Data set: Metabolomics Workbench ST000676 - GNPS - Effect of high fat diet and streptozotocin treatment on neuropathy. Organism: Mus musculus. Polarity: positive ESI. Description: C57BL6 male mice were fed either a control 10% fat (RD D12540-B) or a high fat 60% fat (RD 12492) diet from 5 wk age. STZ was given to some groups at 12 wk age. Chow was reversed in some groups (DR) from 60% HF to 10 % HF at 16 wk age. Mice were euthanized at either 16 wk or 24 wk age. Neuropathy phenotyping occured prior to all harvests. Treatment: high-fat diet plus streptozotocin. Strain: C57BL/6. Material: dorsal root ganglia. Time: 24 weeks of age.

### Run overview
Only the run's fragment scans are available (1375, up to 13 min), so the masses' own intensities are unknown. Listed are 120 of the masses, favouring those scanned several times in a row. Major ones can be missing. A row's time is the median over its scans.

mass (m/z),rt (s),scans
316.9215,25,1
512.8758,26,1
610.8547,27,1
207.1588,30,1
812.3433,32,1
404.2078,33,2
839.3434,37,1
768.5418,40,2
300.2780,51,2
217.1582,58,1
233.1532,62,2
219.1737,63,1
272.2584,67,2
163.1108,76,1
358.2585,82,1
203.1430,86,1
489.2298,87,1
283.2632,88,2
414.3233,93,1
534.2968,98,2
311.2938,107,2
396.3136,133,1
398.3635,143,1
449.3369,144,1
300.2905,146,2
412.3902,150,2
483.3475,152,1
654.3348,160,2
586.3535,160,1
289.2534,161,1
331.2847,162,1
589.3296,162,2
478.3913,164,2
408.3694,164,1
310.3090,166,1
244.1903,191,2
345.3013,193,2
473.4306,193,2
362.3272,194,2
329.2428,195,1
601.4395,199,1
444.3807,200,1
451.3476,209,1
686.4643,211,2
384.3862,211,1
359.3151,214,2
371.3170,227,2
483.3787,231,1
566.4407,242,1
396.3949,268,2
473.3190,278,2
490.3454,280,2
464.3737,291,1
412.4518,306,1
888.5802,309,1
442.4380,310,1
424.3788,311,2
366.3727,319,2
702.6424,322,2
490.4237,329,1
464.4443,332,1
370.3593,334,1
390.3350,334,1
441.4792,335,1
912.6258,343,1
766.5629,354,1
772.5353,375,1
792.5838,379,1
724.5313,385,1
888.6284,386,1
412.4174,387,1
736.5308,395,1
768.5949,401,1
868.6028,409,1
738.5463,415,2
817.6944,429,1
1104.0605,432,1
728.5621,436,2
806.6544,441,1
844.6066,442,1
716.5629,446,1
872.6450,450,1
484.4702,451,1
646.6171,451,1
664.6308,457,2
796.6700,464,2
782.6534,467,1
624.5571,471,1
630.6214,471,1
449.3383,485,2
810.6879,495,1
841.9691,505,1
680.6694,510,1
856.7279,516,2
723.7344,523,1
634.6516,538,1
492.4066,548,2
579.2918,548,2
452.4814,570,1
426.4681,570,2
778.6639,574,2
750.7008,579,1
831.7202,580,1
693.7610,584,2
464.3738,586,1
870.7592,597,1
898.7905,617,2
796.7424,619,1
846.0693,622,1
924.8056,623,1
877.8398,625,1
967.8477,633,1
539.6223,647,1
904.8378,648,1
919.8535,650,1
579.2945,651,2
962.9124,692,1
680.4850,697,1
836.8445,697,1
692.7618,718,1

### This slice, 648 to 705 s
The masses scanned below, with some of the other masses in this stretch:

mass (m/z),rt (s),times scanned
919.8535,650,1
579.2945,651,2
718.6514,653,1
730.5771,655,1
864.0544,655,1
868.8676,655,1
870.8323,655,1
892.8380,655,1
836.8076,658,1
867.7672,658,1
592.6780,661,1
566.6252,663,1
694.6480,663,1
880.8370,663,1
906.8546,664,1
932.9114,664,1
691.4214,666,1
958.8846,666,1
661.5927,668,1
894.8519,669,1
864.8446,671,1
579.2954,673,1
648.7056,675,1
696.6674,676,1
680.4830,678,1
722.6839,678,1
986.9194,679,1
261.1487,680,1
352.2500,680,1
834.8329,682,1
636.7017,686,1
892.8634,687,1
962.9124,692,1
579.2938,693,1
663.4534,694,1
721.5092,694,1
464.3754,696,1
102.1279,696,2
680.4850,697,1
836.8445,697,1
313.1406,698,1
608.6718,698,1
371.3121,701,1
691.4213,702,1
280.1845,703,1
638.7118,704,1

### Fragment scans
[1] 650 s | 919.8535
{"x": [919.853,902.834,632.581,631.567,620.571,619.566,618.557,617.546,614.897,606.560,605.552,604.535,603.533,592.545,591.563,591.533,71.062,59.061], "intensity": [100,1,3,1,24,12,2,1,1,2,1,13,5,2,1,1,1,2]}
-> Best ion formula, uncertain: C58H112NO6+.

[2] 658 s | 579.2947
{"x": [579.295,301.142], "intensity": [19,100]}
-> Best ion formula, uncertain: C32H44NaO8+. A better scan would help confirm this. (p = 0.88)

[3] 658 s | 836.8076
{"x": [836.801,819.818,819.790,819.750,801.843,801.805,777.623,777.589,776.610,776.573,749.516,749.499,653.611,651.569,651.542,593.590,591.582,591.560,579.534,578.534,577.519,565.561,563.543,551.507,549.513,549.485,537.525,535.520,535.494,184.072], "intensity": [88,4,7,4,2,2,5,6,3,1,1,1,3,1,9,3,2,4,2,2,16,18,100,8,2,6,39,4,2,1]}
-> Best ion formula, uncertain: C53H106NO5+.
Assigned peaks: 537.525 C35H69O3+; 551.507 C35H67O4+; 563.543 C37H71O3+; 836.801 C53H106NO5+ (precursor)

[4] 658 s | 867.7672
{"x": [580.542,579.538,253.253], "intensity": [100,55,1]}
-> Best ion formula, uncertain: C53H103O8+.
Assigned peaks: 579.538 C37H71O4+

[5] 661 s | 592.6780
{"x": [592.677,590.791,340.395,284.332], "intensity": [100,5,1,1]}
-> Best ion formula, uncertain: C41H86N+.

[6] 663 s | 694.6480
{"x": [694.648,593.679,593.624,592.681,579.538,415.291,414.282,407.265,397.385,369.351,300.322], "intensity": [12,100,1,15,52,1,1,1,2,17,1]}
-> Reads as inorganic or metal-containing ion. (p = 0.80)

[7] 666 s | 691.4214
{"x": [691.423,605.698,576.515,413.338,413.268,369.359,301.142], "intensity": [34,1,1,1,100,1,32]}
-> Best ion formula, uncertain: C40H60NaO8+. A better scan would help confirm this. (p = 0.85)

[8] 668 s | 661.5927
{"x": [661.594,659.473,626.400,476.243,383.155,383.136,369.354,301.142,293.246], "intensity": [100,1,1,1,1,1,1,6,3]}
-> Best ion formula, uncertain: C44H78NaO2+. Another ion of the same compound would help confirm this.

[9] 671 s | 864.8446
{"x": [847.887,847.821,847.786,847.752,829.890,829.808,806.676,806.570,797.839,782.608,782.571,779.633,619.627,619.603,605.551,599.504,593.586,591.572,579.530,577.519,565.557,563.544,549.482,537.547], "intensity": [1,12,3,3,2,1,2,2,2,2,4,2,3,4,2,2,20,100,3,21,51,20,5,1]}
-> Best ion formula, uncertain: C55H110NO5+.
Assigned peaks: 565.557 C37H73O3+; 591.572 C39H75O3+; 593.586 C39H77O3+; 619.603 C41H79O3+

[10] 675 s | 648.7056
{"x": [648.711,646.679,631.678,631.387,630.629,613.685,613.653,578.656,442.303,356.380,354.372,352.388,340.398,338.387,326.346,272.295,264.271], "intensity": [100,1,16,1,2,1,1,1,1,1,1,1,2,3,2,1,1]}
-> Mass differences fit NH3 to 631.678. Formula candidates: C44H90NO+ 0.66. Under C44H90NO+: assigned ions: 631.678 C44H87O+, 578.656 C40H84N+, 354.372 C23H48NO+.

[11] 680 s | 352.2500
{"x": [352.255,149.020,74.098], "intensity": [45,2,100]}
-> Ion formula C20H34NO4+; adduct and structure open. A better scan would help confirm this. (p = 0.92).
Assigned peaks: 74.098 C4H12N+

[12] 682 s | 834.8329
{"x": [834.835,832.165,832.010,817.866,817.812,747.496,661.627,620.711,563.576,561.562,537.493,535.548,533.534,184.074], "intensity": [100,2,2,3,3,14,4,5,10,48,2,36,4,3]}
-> Best ion formula, uncertain: C54H108NO4+. (p = 0.63).
Assigned peaks: 535.548 C36H71O2+; 561.562 C38H73O2+; 563.576 C38H75O2+; 620.711 C43H90N+; 834.835 C54H108NO4+ (precursor)

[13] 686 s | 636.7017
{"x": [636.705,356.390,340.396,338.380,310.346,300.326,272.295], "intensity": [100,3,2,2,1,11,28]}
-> Formula candidates: C43H90NO+ 0.72. Under C43H90NO+: peaks explained: 356.390 C23H50NO+, 340.396 C23H50N+, 338.380 C23H48N+, 300.326 C19H42NO+, 272.295 C17H38NO+.

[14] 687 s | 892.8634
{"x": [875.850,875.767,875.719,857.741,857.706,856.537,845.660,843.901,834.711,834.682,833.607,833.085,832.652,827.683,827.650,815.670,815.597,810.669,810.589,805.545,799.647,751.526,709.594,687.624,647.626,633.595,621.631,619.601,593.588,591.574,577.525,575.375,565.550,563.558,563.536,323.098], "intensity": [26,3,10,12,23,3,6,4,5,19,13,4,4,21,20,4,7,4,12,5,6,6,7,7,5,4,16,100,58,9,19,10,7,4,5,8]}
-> Best ion formula, uncertain: C57H112NO5+. What was isolated is the M+2 isotope of that ion.

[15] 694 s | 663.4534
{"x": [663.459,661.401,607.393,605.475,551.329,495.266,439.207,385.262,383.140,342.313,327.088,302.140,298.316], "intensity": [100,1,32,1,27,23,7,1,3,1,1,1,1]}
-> Putatively Tris(2,4-di-tert-butylphenyl)phosphate (C42H63O4P, [M+H]+): CC(C)(C)c1ccc(OP(=O)(Oc2ccc(C(C)(C)C)cc2C(C)(C)C)Oc2ccc(C(C)(C)C)cc2C(C)(C)C)c(C(C)(C)C)c1.
Assigned peaks: 383.140 C22H24O4P+; 495.266 C30H40O4P+; 551.329 C34H48O4P+; 607.393 C38H56O4P+ (loss of C4H8); 663.459 C42H64O4P+ (precursor)

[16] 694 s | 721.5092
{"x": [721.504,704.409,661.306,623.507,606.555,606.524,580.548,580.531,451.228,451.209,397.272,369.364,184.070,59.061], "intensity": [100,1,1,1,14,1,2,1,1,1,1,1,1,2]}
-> Best ion formula, uncertain: C44H70N2O4P+. Another ion of the same compound would help confirm this.

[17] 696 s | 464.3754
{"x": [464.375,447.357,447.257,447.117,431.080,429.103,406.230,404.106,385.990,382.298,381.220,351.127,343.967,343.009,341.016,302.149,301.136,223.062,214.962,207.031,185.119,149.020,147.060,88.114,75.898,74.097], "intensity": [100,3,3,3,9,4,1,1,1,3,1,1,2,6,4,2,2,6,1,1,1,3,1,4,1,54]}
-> Best ion formula, uncertain: C28H50NO4+. A better scan would help confirm this. (p = 0.83).
Assigned peaks: 74.097 C4H12N+; 382.298 C22H40NO4+ (loss of C6H10); 464.375 C28H50NO4+ (precursor)

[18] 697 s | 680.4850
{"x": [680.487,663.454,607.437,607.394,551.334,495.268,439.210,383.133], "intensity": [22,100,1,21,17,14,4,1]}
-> Appears at about the same time as scan 15, and the two masses fit one molecule, C42H63O4P, as [M+H]+ there and [M+NH4]+ here. [M+NH4]+ of C42H63O4P; probably Tris(2,4-di-tert-butylphenyl)phosphate, CC(C)(C)c1ccc(OP(=O)(Oc2ccc(C(C)(C)C)cc2C(C)(C)C)Oc2ccc(C(C)(C)C)cc2C(C)(C)C)c(C(C)(C)C)c1 or a near isomer. (p = 0.78).
Chance of each structure for C42H63O4P [M+NH4]+: 36% Tris(2,4-di-tert-butylphenyl)phosphate, CC(C)(C)c1ccc(OP(=O)(Oc2ccc(C(C)(C)C)cc2C(C)(C)C)Oc2ccc(C(C)(C)C)cc2C(C)(C)C)c(C(C)(C)C)c1; 4% tris(3,5-ditert-butylphenyl) phosphate, CC(C)(C)c1cc(OP(=O)(Oc2cc(C(C)(C)C)cc(C(C)(C)C)c2)Oc2cc(C(C)(C)C)cc(C(C)(C)C)c2)cc(C(C)(C)C)c1; 60% other
Assigned peaks: 495.268 C30H40O4P+; 607.394 C38H56O4P+ (loss of C4H11N); 663.454 C42H64O4P+ (loss of NH3); 680.487 C42H67NO4P+ (precursor)

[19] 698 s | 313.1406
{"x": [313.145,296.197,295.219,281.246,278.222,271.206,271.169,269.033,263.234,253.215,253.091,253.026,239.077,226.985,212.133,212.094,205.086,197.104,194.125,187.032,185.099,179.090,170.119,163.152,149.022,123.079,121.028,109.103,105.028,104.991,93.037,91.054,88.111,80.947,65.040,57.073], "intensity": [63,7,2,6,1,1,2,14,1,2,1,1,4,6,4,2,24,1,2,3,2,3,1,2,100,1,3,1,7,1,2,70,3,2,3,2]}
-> Low-mass fragments fit 91.054 C7H7+. Often a marker: 91.054 (benzyl or tropylium); isomers are possible. Formula candidates: C14H21N2O6+ 0.20.

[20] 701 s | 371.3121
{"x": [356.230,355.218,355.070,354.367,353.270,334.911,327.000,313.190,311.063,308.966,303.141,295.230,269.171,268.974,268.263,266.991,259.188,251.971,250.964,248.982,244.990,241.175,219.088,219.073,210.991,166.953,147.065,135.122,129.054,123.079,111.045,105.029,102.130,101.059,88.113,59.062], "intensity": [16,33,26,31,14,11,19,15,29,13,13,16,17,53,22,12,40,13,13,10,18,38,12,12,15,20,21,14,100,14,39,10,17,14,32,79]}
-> Low-mass fragments fit 111.045 C6H7O2+, 88.113 C5H14N+.

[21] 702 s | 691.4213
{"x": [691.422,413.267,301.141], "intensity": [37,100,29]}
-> Ion formula C40H60NaO8+; adduct and structure open. A better scan would help confirm this. (p = 0.93).
Assigned peaks: 301.141 C16H22NaO4+; 691.422 C40H60NaO8+ (precursor)

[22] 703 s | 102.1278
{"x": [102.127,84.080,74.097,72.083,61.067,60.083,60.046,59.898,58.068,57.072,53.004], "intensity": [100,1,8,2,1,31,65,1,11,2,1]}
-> Likely formula C6H15N ([M+H]+, ion C6H16N+).

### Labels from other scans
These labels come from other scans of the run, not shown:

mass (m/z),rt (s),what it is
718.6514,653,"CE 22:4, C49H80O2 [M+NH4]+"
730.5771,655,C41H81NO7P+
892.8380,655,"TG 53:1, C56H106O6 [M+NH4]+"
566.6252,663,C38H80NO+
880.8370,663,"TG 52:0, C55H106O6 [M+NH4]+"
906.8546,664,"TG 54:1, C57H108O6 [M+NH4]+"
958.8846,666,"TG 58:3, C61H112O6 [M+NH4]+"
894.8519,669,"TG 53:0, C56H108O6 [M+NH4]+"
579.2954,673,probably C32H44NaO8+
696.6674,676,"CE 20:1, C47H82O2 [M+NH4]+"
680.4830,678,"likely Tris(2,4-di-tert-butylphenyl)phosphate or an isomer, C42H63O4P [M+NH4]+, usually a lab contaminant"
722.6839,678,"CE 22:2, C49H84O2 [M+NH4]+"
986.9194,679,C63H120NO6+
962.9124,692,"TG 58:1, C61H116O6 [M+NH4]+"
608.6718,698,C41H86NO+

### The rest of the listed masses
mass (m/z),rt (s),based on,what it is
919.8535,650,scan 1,perhaps an isotope peak of C58H112NO6+
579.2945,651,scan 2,tentatively C32H44NaO8+
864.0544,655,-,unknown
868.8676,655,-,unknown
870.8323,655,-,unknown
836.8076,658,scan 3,tentatively C53H106NO5+
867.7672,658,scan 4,tentatively C53H103O8+
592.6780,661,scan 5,tentatively C41H86N+
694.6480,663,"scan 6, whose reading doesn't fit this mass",unknown
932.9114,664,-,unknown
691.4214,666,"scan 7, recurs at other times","tentatively C40H60NaO8+ (perhaps background, or a peak's tail)"
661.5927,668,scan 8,tentatively C44H78NaO2+
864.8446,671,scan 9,tentatively C55H110NO5+
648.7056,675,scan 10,unknown
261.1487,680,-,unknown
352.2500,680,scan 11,probably C20H34NO4+
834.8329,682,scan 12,tentatively C54H108NO4+
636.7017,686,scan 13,unknown
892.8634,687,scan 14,perhaps an isotope peak of C57H112NO5+
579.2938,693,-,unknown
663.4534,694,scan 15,"putatively Tris(2,4-di-tert-butylphenyl)phosphate, C42H63O4P [M+H]+, usually a lab contaminant"
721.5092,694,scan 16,tentatively C44H70N2O4P+
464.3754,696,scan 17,tentatively C28H50NO4+
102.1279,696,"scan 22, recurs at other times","probably C6H15N [M+H]+ (perhaps background, or a peak's tail)"
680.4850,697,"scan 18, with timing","probably [M+NH4]+ of the molecule that gives 663.4534 (putatively Tris(2,4-di-tert-butylphenyl)phosphate), usually a lab contaminant"
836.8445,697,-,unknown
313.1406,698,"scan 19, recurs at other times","unknown (perhaps background, or a peak's tail)"
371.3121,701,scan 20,unknown
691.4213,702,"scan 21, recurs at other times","probably C40H60NaO8+ (perhaps background, or a peak's tail)"
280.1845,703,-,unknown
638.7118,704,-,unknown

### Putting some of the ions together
- At 694 s, 2 masses probably come from one molecule, putatively Tris(2,4-di-tert-butylphenyl)phosphate (C42H63O4P), usually a lab contaminant: 663.4534 [M+H]+ and 680.4850 [M+NH4]+.